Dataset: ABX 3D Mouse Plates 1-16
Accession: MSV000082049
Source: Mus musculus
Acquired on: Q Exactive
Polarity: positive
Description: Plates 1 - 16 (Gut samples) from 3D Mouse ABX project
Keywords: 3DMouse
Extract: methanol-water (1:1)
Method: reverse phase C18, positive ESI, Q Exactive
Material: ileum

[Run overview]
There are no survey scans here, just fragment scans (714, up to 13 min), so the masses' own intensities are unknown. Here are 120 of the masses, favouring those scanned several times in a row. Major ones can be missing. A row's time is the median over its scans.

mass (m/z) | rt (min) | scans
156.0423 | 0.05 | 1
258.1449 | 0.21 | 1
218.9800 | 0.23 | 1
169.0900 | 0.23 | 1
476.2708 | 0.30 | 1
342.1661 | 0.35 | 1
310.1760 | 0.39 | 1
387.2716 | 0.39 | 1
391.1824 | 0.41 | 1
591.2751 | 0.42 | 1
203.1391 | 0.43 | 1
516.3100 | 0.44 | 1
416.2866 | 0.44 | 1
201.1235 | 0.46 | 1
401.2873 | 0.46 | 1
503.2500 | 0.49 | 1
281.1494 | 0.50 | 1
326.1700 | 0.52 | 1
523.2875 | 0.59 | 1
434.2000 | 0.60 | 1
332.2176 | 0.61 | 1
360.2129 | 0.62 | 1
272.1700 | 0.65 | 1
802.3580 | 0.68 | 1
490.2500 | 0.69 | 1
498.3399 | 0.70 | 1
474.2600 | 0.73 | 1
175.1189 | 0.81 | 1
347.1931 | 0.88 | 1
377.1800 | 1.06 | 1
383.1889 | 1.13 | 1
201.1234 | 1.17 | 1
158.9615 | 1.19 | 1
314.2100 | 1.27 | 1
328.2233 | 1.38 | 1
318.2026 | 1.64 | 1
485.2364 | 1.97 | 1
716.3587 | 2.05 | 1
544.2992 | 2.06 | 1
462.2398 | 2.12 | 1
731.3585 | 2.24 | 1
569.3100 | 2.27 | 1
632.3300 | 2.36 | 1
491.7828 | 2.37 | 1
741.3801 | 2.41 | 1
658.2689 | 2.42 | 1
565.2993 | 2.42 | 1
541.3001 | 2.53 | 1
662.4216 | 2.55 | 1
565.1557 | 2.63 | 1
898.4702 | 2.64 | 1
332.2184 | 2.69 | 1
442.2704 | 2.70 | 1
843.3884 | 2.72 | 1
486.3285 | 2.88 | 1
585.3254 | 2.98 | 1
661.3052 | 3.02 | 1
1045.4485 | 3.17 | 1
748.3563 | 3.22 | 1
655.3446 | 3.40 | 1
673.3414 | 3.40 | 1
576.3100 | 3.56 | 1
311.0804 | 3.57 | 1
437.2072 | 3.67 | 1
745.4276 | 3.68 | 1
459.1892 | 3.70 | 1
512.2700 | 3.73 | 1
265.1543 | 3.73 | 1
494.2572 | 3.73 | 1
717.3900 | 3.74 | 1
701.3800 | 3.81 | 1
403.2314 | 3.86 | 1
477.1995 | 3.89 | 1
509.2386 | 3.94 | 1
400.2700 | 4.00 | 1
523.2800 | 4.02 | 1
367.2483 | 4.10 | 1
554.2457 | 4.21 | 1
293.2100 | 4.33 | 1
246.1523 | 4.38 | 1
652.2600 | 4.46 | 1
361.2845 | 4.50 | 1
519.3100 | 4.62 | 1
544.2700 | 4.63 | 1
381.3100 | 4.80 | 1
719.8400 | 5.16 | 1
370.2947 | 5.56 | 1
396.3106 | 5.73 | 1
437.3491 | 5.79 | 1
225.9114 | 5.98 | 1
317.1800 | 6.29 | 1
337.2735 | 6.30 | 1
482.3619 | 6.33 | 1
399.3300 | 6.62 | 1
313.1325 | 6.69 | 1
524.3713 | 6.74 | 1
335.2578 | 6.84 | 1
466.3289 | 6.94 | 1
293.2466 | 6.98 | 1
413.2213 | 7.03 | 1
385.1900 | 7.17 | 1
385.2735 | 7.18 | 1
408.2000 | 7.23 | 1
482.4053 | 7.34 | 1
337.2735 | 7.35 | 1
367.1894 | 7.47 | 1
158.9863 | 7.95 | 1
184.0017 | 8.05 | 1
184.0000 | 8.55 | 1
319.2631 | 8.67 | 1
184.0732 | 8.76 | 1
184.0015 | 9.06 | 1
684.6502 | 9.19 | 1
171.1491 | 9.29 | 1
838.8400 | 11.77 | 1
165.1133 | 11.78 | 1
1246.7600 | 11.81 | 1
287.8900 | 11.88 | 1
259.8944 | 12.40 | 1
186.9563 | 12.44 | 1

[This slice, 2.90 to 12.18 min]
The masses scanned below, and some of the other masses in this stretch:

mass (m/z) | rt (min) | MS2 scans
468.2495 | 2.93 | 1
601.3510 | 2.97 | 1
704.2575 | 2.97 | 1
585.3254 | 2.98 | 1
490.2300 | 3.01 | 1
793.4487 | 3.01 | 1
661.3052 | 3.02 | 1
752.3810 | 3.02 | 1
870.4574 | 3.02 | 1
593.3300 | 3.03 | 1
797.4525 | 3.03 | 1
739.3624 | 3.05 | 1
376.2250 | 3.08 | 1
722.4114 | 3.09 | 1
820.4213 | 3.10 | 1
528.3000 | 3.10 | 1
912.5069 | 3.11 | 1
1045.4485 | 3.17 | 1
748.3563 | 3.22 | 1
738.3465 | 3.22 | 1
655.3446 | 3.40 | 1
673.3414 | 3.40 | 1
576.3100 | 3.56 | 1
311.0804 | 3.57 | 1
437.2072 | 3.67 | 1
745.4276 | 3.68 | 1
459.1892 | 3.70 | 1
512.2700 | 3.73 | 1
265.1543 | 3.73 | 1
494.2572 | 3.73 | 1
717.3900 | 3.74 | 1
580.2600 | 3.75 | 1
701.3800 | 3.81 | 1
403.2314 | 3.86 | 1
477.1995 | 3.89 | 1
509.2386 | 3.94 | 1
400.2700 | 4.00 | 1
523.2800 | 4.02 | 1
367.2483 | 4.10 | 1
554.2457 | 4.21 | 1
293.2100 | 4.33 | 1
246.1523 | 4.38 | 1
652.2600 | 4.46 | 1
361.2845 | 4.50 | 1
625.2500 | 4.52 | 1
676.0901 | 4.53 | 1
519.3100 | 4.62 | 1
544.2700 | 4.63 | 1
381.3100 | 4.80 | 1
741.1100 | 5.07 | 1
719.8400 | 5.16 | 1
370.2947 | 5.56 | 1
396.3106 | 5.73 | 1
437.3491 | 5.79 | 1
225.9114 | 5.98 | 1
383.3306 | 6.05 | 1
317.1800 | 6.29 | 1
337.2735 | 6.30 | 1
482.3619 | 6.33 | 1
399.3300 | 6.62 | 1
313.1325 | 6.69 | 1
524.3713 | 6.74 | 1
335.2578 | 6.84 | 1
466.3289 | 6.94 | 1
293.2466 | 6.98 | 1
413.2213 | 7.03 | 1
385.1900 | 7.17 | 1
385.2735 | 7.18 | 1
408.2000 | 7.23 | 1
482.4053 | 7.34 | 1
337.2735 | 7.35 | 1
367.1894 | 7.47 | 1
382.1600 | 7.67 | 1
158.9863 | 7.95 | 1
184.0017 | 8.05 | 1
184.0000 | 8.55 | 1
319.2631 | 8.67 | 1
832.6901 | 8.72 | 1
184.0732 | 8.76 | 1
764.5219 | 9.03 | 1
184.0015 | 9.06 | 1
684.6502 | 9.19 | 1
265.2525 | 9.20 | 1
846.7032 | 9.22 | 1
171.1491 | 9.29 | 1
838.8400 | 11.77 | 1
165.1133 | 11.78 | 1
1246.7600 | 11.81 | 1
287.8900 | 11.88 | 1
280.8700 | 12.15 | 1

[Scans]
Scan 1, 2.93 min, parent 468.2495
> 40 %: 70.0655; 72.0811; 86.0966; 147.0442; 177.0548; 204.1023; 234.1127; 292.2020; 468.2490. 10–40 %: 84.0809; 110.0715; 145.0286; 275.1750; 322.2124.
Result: Tentatively COc1cc(C=CC(=O)N(CCCCN)CCCNC(=O)C=Cc2ccc(O)cc2)ccc1O or a related isomer (C26H33N3O5, [M+H]+). Estimated probability 0.52. Likely class: Cinnamic acids and derivatives.
Structure candidates for C26H33N3O5 [M+H]+, most likely first: COc1cc(C=CC(=O)N(CCCCN)CCCNC(=O)C=Cc2ccc(O)cc2)ccc1O 9% | COc1cc(C=CC(=O)NCCCCNCCCNC(=O)C=Cc2ccc(O)cc2)ccc1O 7% | COc1cc(C=CC(=O)NCCCN(CCCCN)C(=O)C=Cc2ccc(O)cc2)ccc1O 6% | COc1cc(C=CC(=O)NCCCNCCCCNC(=O)C=Cc2ccc(O)cc2)ccc1O 6% | something else 72%
Fragment ions: m/z 468.2490 C26H34N3O5+ precursor | m/z 322.2124 C17H28N3O3+ | m/z 292.2020 C16H26N3O2+ | m/z 275.1750 C16H23N2O2+ | m/z 234.1127 C13H16NO3+ | m/z 204.1023 C12H14NO2+ | m/z 177.0548 C10H9O3+ | m/z 147.0442 C9H7O2+ | m/z 145.0286 C9H5O2+ | m/z 110.0715 C5H8N3+ | m/z 86.0966 C5H12N+ | m/z 84.0809 C5H10N+ | m/z 72.0811 C4H10N+ | m/z 70.0655 C4H8N+

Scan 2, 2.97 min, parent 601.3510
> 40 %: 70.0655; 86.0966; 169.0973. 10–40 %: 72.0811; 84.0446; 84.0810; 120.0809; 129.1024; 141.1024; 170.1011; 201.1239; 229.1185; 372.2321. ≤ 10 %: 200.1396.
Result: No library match. No formula scored well. Fragments with one fitting formula: 169.0973 C8H13N2O2+, 141.1024 C7H13N2O+, 120.0809 C8H10N+, 86.0966 C5H12N+, 84.0810 C5H10N+, 84.0446 C4H6NO+, 72.0811 C4H10N+, 70.0655 C4H8N+. Often a marker: 86.0966 (leucine or isoleucine immonium), 84.0810 (lysine or pipecolate immonium), 70.0655 (proline immonium); isomers are possible.

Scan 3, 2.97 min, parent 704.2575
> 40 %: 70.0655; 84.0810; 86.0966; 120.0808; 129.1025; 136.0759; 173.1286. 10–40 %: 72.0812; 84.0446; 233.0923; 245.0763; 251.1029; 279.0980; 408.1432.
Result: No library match. Formula candidates: C38H39N3NaO9+, score 0.20. Fragments with one fitting formula: 136.0759 C8H10NO+, 120.0808 C8H10N+, 86.0966 C5H12N+, 84.0810 C5H10N+, 84.0446 C4H6NO+, 72.0812 C4H10N+, 70.0655 C4H8N+. Often a marker: 136.0759 (tyrosine immonium), 120.0808 (phenylalanine immonium), 86.0966 (leucine or isoleucine immonium); isomers are possible.

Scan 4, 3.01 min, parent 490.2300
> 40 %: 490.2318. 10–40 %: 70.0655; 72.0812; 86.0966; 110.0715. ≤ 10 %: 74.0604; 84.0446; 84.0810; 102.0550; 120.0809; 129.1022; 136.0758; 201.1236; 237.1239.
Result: Appears at about the same time as scan 1, and the two masses fit one molecule, C26H33N3O5, as [M+H]+ there and [M+Na]+ here. Tentatively COc1cc(C=CC(=O)N(CCCCN)CCCNC(=O)C=Cc2ccc(O)cc2)ccc1O or a related isomer (C26H33N3O5, [M+Na]+). Another ion of the same compound would help confirm this. Estimated probability 0.51.
Fragment ions: m/z 490.2318 C26H33N3NaO5+ precursor | m/z 237.1239 C12H17N2O3+ | m/z 201.1236 C9H17N2O3+ | m/z 136.0758 C8H10NO+ | m/z 120.0809 C8H10N+ | m/z 110.0715 C5H8N3+ | m/z 102.0550 C4H8NO2+ | m/z 86.0966 C5H12N+ | m/z 84.0810 C5H10N+ | m/z 84.0446 C4H6NO+ | m/z 74.0604 C3H8NO+ | m/z 72.0812 C4H10N+ | m/z 70.0655 C4H8N+

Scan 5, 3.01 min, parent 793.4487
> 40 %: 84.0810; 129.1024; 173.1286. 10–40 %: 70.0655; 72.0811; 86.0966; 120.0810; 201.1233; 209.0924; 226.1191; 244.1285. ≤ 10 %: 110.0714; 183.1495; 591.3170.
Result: C37H61N8O11+; most likely C37H60N8O11 as [M+H]+. No structure assigned. Estimated probability 0.96.
Fragment ions: m/z 226.1191 C10H16N3O3+ | m/z 209.0924 C10H13N2O3+ | m/z 201.1233 C9H17N2O3+ | m/z 183.1495 C10H19N2O+ | m/z 173.1286 C8H17N2O2+ | m/z 120.0810 C8H10N+ | m/z 110.0714 C5H8N3+ | m/z 86.0966 C5H12N+ | m/z 84.0810 C5H10N+ | m/z 72.0811 C4H10N+ | m/z 70.0655 C4H8N+

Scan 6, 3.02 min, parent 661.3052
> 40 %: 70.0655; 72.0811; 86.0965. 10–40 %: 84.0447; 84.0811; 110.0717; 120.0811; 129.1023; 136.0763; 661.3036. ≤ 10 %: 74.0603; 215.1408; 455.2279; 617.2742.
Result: C30H46N4NaO11+; most likely C30H46N4O11 as [M+Na]+. No structure assigned. This scan alone may not settle the call. Estimated probability 0.85.
Structure candidates for C30H46N4O11 [M+Na]+, most likely first: CC(C)CC(NC(=O)C(NCC(=O)C(O)C(O)C(O)CO)C(C)O)C(=O)NC(Cc1ccccc1)C(=O)N1CCCC1C(=O)O (in silico) 8% | CC(C)CC(NC(=O)C1CCCN1C(=O)C(NCC(=O)C(O)C(O)C(O)CO)C(C)O)C(=O)NC(Cc1ccccc1)C(=O)O (in silico) 6% | something else 86%
Fragment ions: m/z 661.3036 C30H46N4NaO11+ precursor | m/z 215.1408 C13H20NaO+ | m/z 136.0763 C8H10NO+ | m/z 120.0811 C8H10N+ | m/z 110.0717 C5H8N3+ | m/z 86.0965 C5H12N+ | m/z 84.0811 C5H10N+ | m/z 84.0447 C4H6NO+ | m/z 74.0603 C3H8NO+ | m/z 72.0811 C4H10N+ | m/z 70.0655 C4H8N+

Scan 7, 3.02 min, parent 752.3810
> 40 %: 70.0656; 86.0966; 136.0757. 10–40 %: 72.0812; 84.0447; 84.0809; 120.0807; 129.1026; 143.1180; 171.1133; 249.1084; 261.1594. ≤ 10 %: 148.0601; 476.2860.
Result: Tentative composition C32H55N7NaO12+. Another ion of the same compound would help confirm this. Estimated probability 0.52.
Fragment ions: m/z 261.1594 C15H21N2O2+ | m/z 171.1133 C8H15N2O2+ | m/z 143.1180 C7H15N2O+ | m/z 136.0757 C8H10NO+ | m/z 120.0807 C8H10N+ | m/z 86.0966 C5H12N+ | m/z 84.0809 C5H10N+ | m/z 84.0447 C4H6NO+ | m/z 72.0812 C4H10N+ | m/z 70.0656 C4H8N+

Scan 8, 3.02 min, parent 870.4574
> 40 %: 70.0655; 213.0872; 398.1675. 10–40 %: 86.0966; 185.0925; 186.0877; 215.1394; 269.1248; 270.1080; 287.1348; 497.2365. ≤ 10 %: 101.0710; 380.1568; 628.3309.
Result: C38H64N9O14+; most likely C38H63N9O14 as [M+H]+. No structure assigned. Estimated probability 0.75. Likely class: Polypeptides.
Fragment ions: m/z 270.1080 C11H16N3O5+ | m/z 215.1394 C10H19N2O3+ | m/z 213.0872 C9H13N2O4+ | m/z 186.0877 C7H12N3O3+ | m/z 185.0925 C8H13N2O3+ | m/z 101.0710 C4H9N2O+ | m/z 86.0966 C5H12N+ | m/z 70.0655 C4H8N+

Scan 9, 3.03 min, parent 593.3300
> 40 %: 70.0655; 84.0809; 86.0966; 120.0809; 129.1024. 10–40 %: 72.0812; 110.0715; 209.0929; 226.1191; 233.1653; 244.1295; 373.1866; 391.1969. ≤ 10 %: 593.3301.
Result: Tentative composition C28H45N6O8+. Another ion of the same compound would help confirm this. Estimated probability 0.78.
Fragment ions: m/z 593.3301 C28H45N6O8+ precursor | m/z 391.1969 C19H27N4O5+ | m/z 244.1295 C10H18N3O4+ | m/z 233.1653 C14H21N2O+ | m/z 226.1191 C10H16N3O3+ | m/z 209.0929 C10H13N2O3+ | m/z 120.0809 C8H10N+ | m/z 110.0715 C5H8N3+ | m/z 86.0966 C5H12N+ | m/z 84.0809 C5H10N+ | m/z 72.0812 C4H10N+ | m/z 70.0655 C4H8N+

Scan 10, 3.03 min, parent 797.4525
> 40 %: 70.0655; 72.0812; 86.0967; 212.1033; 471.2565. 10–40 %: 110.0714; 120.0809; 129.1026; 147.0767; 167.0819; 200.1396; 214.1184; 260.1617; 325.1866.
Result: C35H61N10O11+; most likely C35H60N10O11 as [M+H]+. No structure assigned. Estimated probability 0.77. Likely class: Polypeptides.
Fragment ions: m/z 214.1184 C9H16N3O3+ | m/z 212.1033 C9H14N3O3+ | m/z 200.1396 C9H18N3O2+ | m/z 167.0819 C8H11N2O2+ | m/z 147.0767 C5H11N2O3+ | m/z 120.0809 C8H10N+ | m/z 110.0714 C5H8N3+ | m/z 86.0967 C5H12N+ | m/z 72.0812 C4H10N+ | m/z 70.0655 C4H8N+

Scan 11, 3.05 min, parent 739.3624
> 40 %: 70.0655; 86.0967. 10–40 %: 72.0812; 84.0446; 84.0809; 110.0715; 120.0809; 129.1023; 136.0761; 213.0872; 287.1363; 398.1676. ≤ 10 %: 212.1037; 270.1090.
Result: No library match. No formula scored well. Fragments with one fitting formula: 136.0761 C8H10NO+, 120.0809 C8H10N+, 110.0715 C5H8N3+, 86.0967 C5H12N+, 84.0809 C5H10N+, 84.0446 C4H6NO+, 72.0812 C4H10N+, 70.0655 C4H8N+. Often a marker: 136.0761 (tyrosine immonium), 120.0809 (phenylalanine immonium), 110.0715 (histidine immonium); isomers are possible.

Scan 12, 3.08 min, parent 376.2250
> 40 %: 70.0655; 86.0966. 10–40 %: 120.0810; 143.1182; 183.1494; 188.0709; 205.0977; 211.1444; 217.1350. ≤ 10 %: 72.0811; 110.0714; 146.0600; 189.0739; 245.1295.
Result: C20H30N3O4+; most likely C20H29N3O4 as [M+H]+. No structure assigned. Estimated probability 0.74.
Fragment ions: m/z 245.1295 C14H17N2O2+ | m/z 211.1444 C11H19N2O2+ | m/z 205.0977 C11H13N2O2+ | m/z 188.0709 C11H10NO2+ | m/z 183.1494 C10H19N2O+ | m/z 146.0600 C9H8NO+ | m/z 143.1182 C7H15N2O+ | m/z 120.0810 C8H10N+ | m/z 110.0714 C5H8N3+ | m/z 86.0966 C5H12N+ | m/z 72.0811 C4H10N+ | m/z 70.0655 C4H8N+

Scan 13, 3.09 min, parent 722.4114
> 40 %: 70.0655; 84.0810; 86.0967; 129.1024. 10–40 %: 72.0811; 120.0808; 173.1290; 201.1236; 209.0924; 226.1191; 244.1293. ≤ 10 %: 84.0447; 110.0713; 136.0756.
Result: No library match. No formula scored well. Fragments with one fitting formula: 120.0808 C8H10N+, 110.0713 C5H8N3+, 86.0967 C5H12N+, 84.0810 C5H10N+, 84.0447 C4H6NO+, 72.0811 C4H10N+, 70.0655 C4H8N+. Often a marker: 120.0808 (phenylalanine immonium), 86.0967 (leucine or isoleucine immonium), 84.0810 (lysine or pipecolate immonium); isomers are possible.

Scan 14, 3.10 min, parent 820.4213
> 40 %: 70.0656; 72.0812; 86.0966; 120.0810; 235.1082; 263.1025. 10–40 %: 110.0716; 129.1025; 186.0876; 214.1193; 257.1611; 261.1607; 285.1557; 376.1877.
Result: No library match. No formula scored well. Fragments with one fitting formula: 120.0810 C8H10N+, 86.0966 C5H12N+, 72.0812 C4H10N+, 70.0656 C4H8N+. Often a marker: 120.0810 (phenylalanine immonium), 86.0966 (leucine or isoleucine immonium), 70.0656 (proline immonium); isomers are possible.

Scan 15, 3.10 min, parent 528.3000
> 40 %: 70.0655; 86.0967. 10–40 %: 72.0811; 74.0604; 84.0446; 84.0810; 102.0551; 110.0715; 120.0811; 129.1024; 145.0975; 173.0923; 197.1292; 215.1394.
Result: C24H42N5O8+; most likely C24H41N5O8 as [M+H]+. No structure assigned. Estimated probability 0.81. Likely class: Polypeptides. This scan alone may not settle the call.
Fragment ions: m/z 215.1394 C10H19N2O3+ | m/z 197.1292 C10H17N2O2+ | m/z 173.0923 C7H13N2O3+ | m/z 145.0975 C6H13N2O2+ | m/z 120.0811 C8H10N+ | m/z 110.0715 C5H8N3+ | m/z 102.0551 C4H8NO2+ | m/z 86.0967 C5H12N+ | m/z 84.0810 C5H10N+ | m/z 84.0446 C4H6NO+ | m/z 74.0604 C3H8NO+ | m/z 72.0811 C4H10N+ | m/z 70.0655 C4H8N+

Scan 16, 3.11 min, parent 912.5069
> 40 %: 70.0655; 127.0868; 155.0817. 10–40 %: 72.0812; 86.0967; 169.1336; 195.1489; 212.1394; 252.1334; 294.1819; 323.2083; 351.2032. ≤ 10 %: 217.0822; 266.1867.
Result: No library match. No formula scored well. Fragments with one fitting formula: 155.0817 C7H11N2O2+, 127.0868 C6H11N2O+, 86.0967 C5H12N+, 72.0812 C4H10N+, 70.0655 C4H8N+. Often a marker: 86.0967 (leucine or isoleucine immonium), 70.0655 (proline immonium); isomers are possible.

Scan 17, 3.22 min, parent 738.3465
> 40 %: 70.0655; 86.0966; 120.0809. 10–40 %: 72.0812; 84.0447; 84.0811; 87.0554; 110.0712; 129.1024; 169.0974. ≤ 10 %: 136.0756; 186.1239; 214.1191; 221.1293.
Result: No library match. No formula scored well. Fragments with one fitting formula: 169.0974 C8H13N2O2+, 120.0809 C8H10N+, 110.0712 C5H8N3+, 87.0554 C3H7N2O+, 86.0966 C5H12N+, 84.0811 C5H10N+, 84.0447 C4H6NO+, 72.0812 C4H10N+, 70.0655 C4H8N+. Often a marker: 120.0809 (phenylalanine immonium), 110.0712 (histidine immonium), 86.0966 (leucine or isoleucine immonium); isomers are possible.

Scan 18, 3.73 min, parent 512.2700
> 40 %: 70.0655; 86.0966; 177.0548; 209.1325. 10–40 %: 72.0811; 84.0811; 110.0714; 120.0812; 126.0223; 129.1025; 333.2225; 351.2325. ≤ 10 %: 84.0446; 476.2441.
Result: C26H42NO7S+; most likely C26H41NO7S as [M+H]+. No structure assigned. Estimated probability 0.74. Likely class: Steroids and steroid derivatives.
Structure candidates for C26H41NO7S [M+H]+, most likely first: CC(CCC(=O)NCCS(=O)(=O)O)C1CCC2C3C(O)CC4=CC(=O)CCC4(C)C3CC(O)C12C (in silico) 11% | something else 89%
Fragment ions: m/z 351.2325 C24H31O2+ | m/z 333.2225 C24H29O+ | m/z 209.1325 C16H17+ | m/z 177.0548 C10H9O3+ | m/z 126.0223 C2H8NO3S+ | m/z 120.0812 C8H10N+ | m/z 86.0966 C5H12N+ | m/z 84.0811 C5H10N+ | m/z 84.0446 C4H6NO+ | m/z 72.0811 C4H10N+ | m/z 70.0655 C4H8N+

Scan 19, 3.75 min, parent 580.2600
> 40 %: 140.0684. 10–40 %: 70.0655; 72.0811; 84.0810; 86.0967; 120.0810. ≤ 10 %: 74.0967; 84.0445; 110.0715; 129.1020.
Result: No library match. No formula scored well. Fragments with one fitting formula: 120.0810 C8H10N+, 110.0715 C5H8N3+, 86.0967 C5H12N+, 84.0810 C5H10N+, 84.0445 C4H6NO+, 72.0811 C4H10N+, 70.0655 C4H8N+. Often a marker: 120.0810 (phenylalanine immonium), 86.0967 (leucine or isoleucine immonium), 84.0810 (lysine or pipecolate immonium); isomers are possible.

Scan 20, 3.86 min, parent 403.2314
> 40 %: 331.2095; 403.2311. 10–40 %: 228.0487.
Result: Tentative composition C18H36NaO8+. Estimated probability 0.66.
Structure candidates for C18H36O8 [M+Na]+, most likely first: CC(O)COC(C)COC(C)COC(C)COC(C)COCCC(=O)O 18% | CCC(C)COCCOCCOCCOCCOCCOCCC(=O)O 11% | CC(O)COC(C)COC(C)COC(C)COC(C)COC(C)C(=O)O (in silico) 3% | something else 68%
Fragment ions: m/z 403.2311 C18H36NaO8+ precursor | m/z 331.2095 C15H32NaO6+ (loss of C3H4O2)

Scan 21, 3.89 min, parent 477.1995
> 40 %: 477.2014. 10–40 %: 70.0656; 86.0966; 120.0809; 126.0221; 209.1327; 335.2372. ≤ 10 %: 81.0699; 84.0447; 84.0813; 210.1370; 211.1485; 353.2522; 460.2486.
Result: C25H30N2NaO6+; most likely C25H30N2O6 as [M+Na]+. No structure assigned. Another ion of the same compound would help confirm this. Estimated probability 0.92.
Fragment ions: m/z 477.2014 C25H30N2NaO6+ precursor | m/z 211.1485 C16H19+ | m/z 209.1327 C16H17+ | m/z 120.0809 C8H10N+ | m/z 86.0966 C5H12N+ | m/z 84.0813 C5H10N+ | m/z 84.0447 C4H6NO+ | m/z 81.0699 C6H9+ | m/z 70.0656 C4H8N+

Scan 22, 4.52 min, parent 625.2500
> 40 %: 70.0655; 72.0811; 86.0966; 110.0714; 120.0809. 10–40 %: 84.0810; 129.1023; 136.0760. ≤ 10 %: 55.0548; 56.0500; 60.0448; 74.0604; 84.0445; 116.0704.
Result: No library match. No formula scored well. Fragments with one fitting formula: 136.0760 C8H10NO+, 120.0809 C8H10N+, 116.0704 C5H10NO2+, 110.0714 C5H8N3+, 86.0966 C5H12N+, 84.0810 C5H10N+, 84.0445 C4H6NO+, 74.0604 C3H8NO+, 72.0811 C4H10N+, 70.0655 C4H8N+, 60.0448 C2H6NO+, 56.0500 C3H6N+, 55.0548 C4H7+. Often a marker: 120.0809 (phenylalanine immonium), 110.0714 (histidine immonium), 86.0966 (leucine or isoleucine immonium); isomers are possible.

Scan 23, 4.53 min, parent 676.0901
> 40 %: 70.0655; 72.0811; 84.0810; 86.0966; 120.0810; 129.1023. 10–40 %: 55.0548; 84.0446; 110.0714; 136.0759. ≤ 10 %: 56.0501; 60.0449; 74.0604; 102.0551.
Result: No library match. No formula scored well. Fragments with one fitting formula: 136.0759 C8H10NO+, 120.0810 C8H10N+, 110.0714 C5H8N3+, 102.0551 C4H8NO2+, 86.0966 C5H12N+, 84.0810 C5H10N+, 84.0446 C4H6NO+, 74.0604 C3H8NO+, 72.0811 C4H10N+, 70.0655 C4H8N+, 60.0449 C2H6NO+, 56.0501 C3H6N+, 55.0548 C4H7+. Often a marker: 136.0759 (tyrosine immonium), 120.0810 (phenylalanine immonium), 110.0714 (histidine immonium); isomers are possible.

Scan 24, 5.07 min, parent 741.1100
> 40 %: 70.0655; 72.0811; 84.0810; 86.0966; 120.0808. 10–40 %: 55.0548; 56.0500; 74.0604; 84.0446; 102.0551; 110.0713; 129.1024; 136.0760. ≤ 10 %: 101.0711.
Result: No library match. No formula scored well. Fragments with one fitting formula: 136.0760 C8H10NO+, 120.0808 C8H10N+, 110.0713 C5H8N3+, 102.0551 C4H8NO2+, 101.0711 C4H9N2O+, 86.0966 C5H12N+, 84.0810 C5H10N+, 84.0446 C4H6NO+, 74.0604 C3H8NO+, 72.0811 C4H10N+, 70.0655 C4H8N+, 56.0500 C3H6N+, 55.0548 C4H7+. Often a marker: 136.0760 (tyrosine immonium), 120.0808 (phenylalanine immonium), 110.0713 (histidine immonium); isomers are possible.

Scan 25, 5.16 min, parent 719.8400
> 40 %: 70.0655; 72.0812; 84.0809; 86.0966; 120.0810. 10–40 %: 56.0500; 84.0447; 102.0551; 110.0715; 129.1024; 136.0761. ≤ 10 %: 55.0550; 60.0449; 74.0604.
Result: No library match. No formula scored well. Fragments with one fitting formula: 136.0761 C8H10NO+, 120.0810 C8H10N+, 110.0715 C5H8N3+, 102.0551 C4H8NO2+, 86.0966 C5H12N+, 84.0809 C5H10N+, 84.0447 C4H6NO+, 74.0604 C3H8NO+, 72.0812 C4H10N+, 70.0655 C4H8N+, 60.0449 C2H6NO+, 56.0500 C3H6N+, 55.0550 C4H7+. Often a marker: 136.0761 (tyrosine immonium), 120.0810 (phenylalanine immonium), 110.0715 (histidine immonium); isomers are possible.

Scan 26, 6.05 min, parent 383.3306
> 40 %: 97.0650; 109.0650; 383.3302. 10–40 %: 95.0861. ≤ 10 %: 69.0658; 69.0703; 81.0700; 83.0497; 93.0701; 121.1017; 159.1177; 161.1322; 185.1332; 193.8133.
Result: Ion formula C27H43O+; adduct and structure open. Estimated probability 1.00. Likely class: Steroids and steroid derivatives.
Fragment ions: m/z 383.3302 C27H43O+ precursor | m/z 185.1332 C14H17+ | m/z 161.1322 C12H17+ | m/z 159.1177 C12H15+ | m/z 121.1017 C9H13+ | m/z 109.0650 C7H9O+ | m/z 97.0650 C6H9O+ | m/z 95.0861 C7H11+ | m/z 93.0701 C7H9+ | m/z 83.0497 C5H7O+ | m/z 81.0700 C6H9+ | m/z 69.0703 C5H9+

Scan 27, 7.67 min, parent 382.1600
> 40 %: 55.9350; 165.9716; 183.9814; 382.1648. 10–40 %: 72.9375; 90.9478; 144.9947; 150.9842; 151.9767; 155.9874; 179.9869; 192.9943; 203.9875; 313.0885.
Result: Reads as iron adduct ion (FeC14H34N2O4S+). Estimated probability 0.58.

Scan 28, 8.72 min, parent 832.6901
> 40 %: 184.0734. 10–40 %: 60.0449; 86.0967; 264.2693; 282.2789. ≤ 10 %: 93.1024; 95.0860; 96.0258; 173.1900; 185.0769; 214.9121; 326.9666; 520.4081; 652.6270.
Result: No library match. No formula scored well. Fragments with one fitting formula: 86.0967 C5H12N+, 60.0449 C2H6NO+.

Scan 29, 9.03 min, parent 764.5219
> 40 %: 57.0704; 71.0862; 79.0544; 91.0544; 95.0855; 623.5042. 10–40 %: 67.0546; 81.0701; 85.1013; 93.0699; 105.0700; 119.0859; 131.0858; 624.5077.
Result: Ion formula C43H75NO8P+; adduct and structure open. Estimated probability 1.00. Likely class: Glycerophospholipids.
Fragment ions: m/z 623.5042 C41H67O4+ | m/z 131.0858 C10H11+ | m/z 119.0859 C9H11+ | m/z 105.0700 C8H9+ | m/z 95.0855 C7H11+ | m/z 93.0699 C7H9+ | m/z 91.0544 C7H7+ | m/z 85.1013 C6H13+ | m/z 81.0701 C6H9+ | m/z 79.0544 C6H7+ | m/z 71.0862 C5H11+ | m/z 67.0546 C5H7+ | m/z 57.0704 C4H9+

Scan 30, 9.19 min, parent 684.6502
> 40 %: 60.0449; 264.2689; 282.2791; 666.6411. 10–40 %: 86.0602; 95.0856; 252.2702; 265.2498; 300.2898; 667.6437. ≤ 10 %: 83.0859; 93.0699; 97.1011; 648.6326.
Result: Ion formula C42H86NO5+; adduct and structure open. Estimated probability 1.00. Likely class: Sphingolipids.
Fragment ions: m/z 666.6411 C42H84NO4+ (loss of H2O) | m/z 648.6326 C42H82NO3+ (loss of 2 H2O) | m/z 300.2898 C18H38NO2+ | m/z 282.2791 C18H36NO+ | m/z 264.2689 C18H34N+ | m/z 97.1011 C7H13+ | m/z 95.0856 C7H11+ | m/z 93.0699 C7H9+ | m/z 86.0602 C4H8NO+ | m/z 83.0859 C6H11+ | m/z 60.0449 C2H6NO+

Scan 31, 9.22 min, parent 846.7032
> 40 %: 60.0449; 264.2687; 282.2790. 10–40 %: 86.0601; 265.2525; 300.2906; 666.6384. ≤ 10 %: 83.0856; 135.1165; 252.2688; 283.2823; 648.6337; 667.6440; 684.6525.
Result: C48H96NO10+; most likely C48H95NO10 as [M+H]+. No structure assigned. Estimated probability 0.94.
Fragment ions: m/z 684.6525 C42H86NO5+ | m/z 666.6384 C42H84NO4+ | m/z 300.2906 C18H38NO2+ | m/z 282.2790 C18H36NO+ | m/z 265.2525 C18H33O+ | m/z 264.2687 C18H34N+ | m/z 252.2688 C17H34N+ | m/z 135.1165 C10H15+ | m/z 86.0601 C4H8NO+ | m/z 83.0856 C6H11+ | m/z 60.0449 C2H6NO+

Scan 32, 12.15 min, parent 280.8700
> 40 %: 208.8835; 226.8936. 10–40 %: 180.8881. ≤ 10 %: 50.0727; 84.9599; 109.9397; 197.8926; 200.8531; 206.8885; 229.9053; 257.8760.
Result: Likely inorganic or metal-containing ion. Estimated probability 0.80.

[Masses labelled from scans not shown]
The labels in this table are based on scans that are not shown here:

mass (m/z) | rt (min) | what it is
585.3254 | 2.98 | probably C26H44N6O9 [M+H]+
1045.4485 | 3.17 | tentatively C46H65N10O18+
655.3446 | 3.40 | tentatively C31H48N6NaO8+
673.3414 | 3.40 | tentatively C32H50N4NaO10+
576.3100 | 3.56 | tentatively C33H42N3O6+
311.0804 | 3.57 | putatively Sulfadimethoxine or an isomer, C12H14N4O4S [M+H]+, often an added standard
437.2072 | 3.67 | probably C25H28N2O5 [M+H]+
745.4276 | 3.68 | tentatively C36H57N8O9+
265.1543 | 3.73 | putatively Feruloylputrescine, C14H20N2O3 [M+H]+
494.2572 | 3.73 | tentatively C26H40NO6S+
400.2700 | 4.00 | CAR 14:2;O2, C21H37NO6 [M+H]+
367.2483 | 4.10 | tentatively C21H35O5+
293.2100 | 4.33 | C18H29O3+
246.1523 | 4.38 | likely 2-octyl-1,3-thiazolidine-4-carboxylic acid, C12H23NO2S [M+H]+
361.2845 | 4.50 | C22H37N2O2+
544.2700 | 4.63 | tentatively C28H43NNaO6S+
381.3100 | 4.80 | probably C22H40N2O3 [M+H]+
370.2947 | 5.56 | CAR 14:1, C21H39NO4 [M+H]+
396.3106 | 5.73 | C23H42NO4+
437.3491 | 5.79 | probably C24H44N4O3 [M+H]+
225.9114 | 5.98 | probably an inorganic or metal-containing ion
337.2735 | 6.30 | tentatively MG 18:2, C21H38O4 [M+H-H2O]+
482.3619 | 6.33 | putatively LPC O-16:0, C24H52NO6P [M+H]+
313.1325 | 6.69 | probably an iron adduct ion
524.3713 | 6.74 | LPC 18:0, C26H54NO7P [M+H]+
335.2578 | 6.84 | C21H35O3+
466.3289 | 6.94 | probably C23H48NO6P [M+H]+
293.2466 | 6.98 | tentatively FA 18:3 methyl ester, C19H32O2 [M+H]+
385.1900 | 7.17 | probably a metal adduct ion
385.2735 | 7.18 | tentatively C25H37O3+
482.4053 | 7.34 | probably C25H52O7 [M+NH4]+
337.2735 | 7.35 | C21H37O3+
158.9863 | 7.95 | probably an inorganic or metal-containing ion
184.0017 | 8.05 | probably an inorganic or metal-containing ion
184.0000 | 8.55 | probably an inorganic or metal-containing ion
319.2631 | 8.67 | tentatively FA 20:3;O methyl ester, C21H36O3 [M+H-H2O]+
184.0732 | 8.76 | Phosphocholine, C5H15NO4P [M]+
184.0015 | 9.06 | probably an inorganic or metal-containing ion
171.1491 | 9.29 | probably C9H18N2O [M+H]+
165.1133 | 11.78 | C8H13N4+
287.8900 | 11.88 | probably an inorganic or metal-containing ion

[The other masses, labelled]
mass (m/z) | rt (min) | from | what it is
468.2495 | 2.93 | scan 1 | tentatively COc1cc(C=CC(=O)N(CCCCN)CCCNC(=O)C=Cc2ccc(O)cc2)ccc1O or an isomer, C26H33N3O5 [M+H]+
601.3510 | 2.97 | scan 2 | no label
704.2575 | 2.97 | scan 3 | no label
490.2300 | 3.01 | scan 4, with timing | probably [M+Na]+ of the molecule that gives 468.2495 (C26H33N3O5)
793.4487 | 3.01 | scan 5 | probably C37H60N8O11 [M+H]+
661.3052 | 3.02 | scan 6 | probably C30H46N4O11 [M+Na]+
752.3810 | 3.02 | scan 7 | tentatively C32H55N7NaO12+
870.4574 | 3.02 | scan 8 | probably C38H63N9O14 [M+H]+
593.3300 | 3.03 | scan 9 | tentatively C28H45N6O8+
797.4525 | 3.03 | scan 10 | probably C35H60N10O11 [M+H]+
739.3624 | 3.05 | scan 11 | no label
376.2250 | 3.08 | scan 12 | probably C20H29N3O4 [M+H]+
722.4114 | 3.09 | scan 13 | no label
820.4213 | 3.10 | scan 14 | no label
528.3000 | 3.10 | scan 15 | probably C24H41N5O8 [M+H]+
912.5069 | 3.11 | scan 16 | no label
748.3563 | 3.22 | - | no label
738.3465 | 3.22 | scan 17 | no label
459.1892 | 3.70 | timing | probably [M+Na]+ of the molecule that gives 437.2072 (C25H28N2O5)
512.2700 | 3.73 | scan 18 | probably C26H41NO7S [M+H]+
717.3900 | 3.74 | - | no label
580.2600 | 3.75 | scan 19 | no label
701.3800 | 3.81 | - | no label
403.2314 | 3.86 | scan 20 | tentatively C18H36NaO8+
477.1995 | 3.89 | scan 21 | probably C25H30N2O6 [M+Na]+
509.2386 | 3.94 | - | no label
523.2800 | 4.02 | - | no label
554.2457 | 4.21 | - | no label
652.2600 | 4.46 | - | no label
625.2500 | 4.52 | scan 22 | no label
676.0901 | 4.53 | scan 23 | no label
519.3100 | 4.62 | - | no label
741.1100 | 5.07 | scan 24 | no label
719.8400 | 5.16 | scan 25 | no label
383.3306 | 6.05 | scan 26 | C27H43O+
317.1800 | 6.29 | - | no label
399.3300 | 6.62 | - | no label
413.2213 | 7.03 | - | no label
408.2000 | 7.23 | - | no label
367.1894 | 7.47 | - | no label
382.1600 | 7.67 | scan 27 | probably an iron adduct ion
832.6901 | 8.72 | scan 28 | no label
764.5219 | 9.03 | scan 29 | C43H75NO8P+
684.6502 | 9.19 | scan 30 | C42H86NO5+
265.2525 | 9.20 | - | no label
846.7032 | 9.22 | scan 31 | probably C48H95NO10 [M+H]+
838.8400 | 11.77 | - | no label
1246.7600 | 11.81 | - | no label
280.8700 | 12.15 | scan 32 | probably an inorganic or metal-containing ion

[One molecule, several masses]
- At 2.93 min, 2 masses probably come from one molecule, tentatively COc1cc(C=CC(=O)N(CCCCN)CCCNC(=O)C=Cc2ccc(O)cc2)ccc1O or an isomer (C26H33N3O5): 468.2495 [M+H]+ and 490.2300 [M+Na]+.
- At 3.67 min, 2 masses probably come from one molecule, C25H28N2O5: 437.2072 [M+H]+ and 459.1892 [M+Na]+.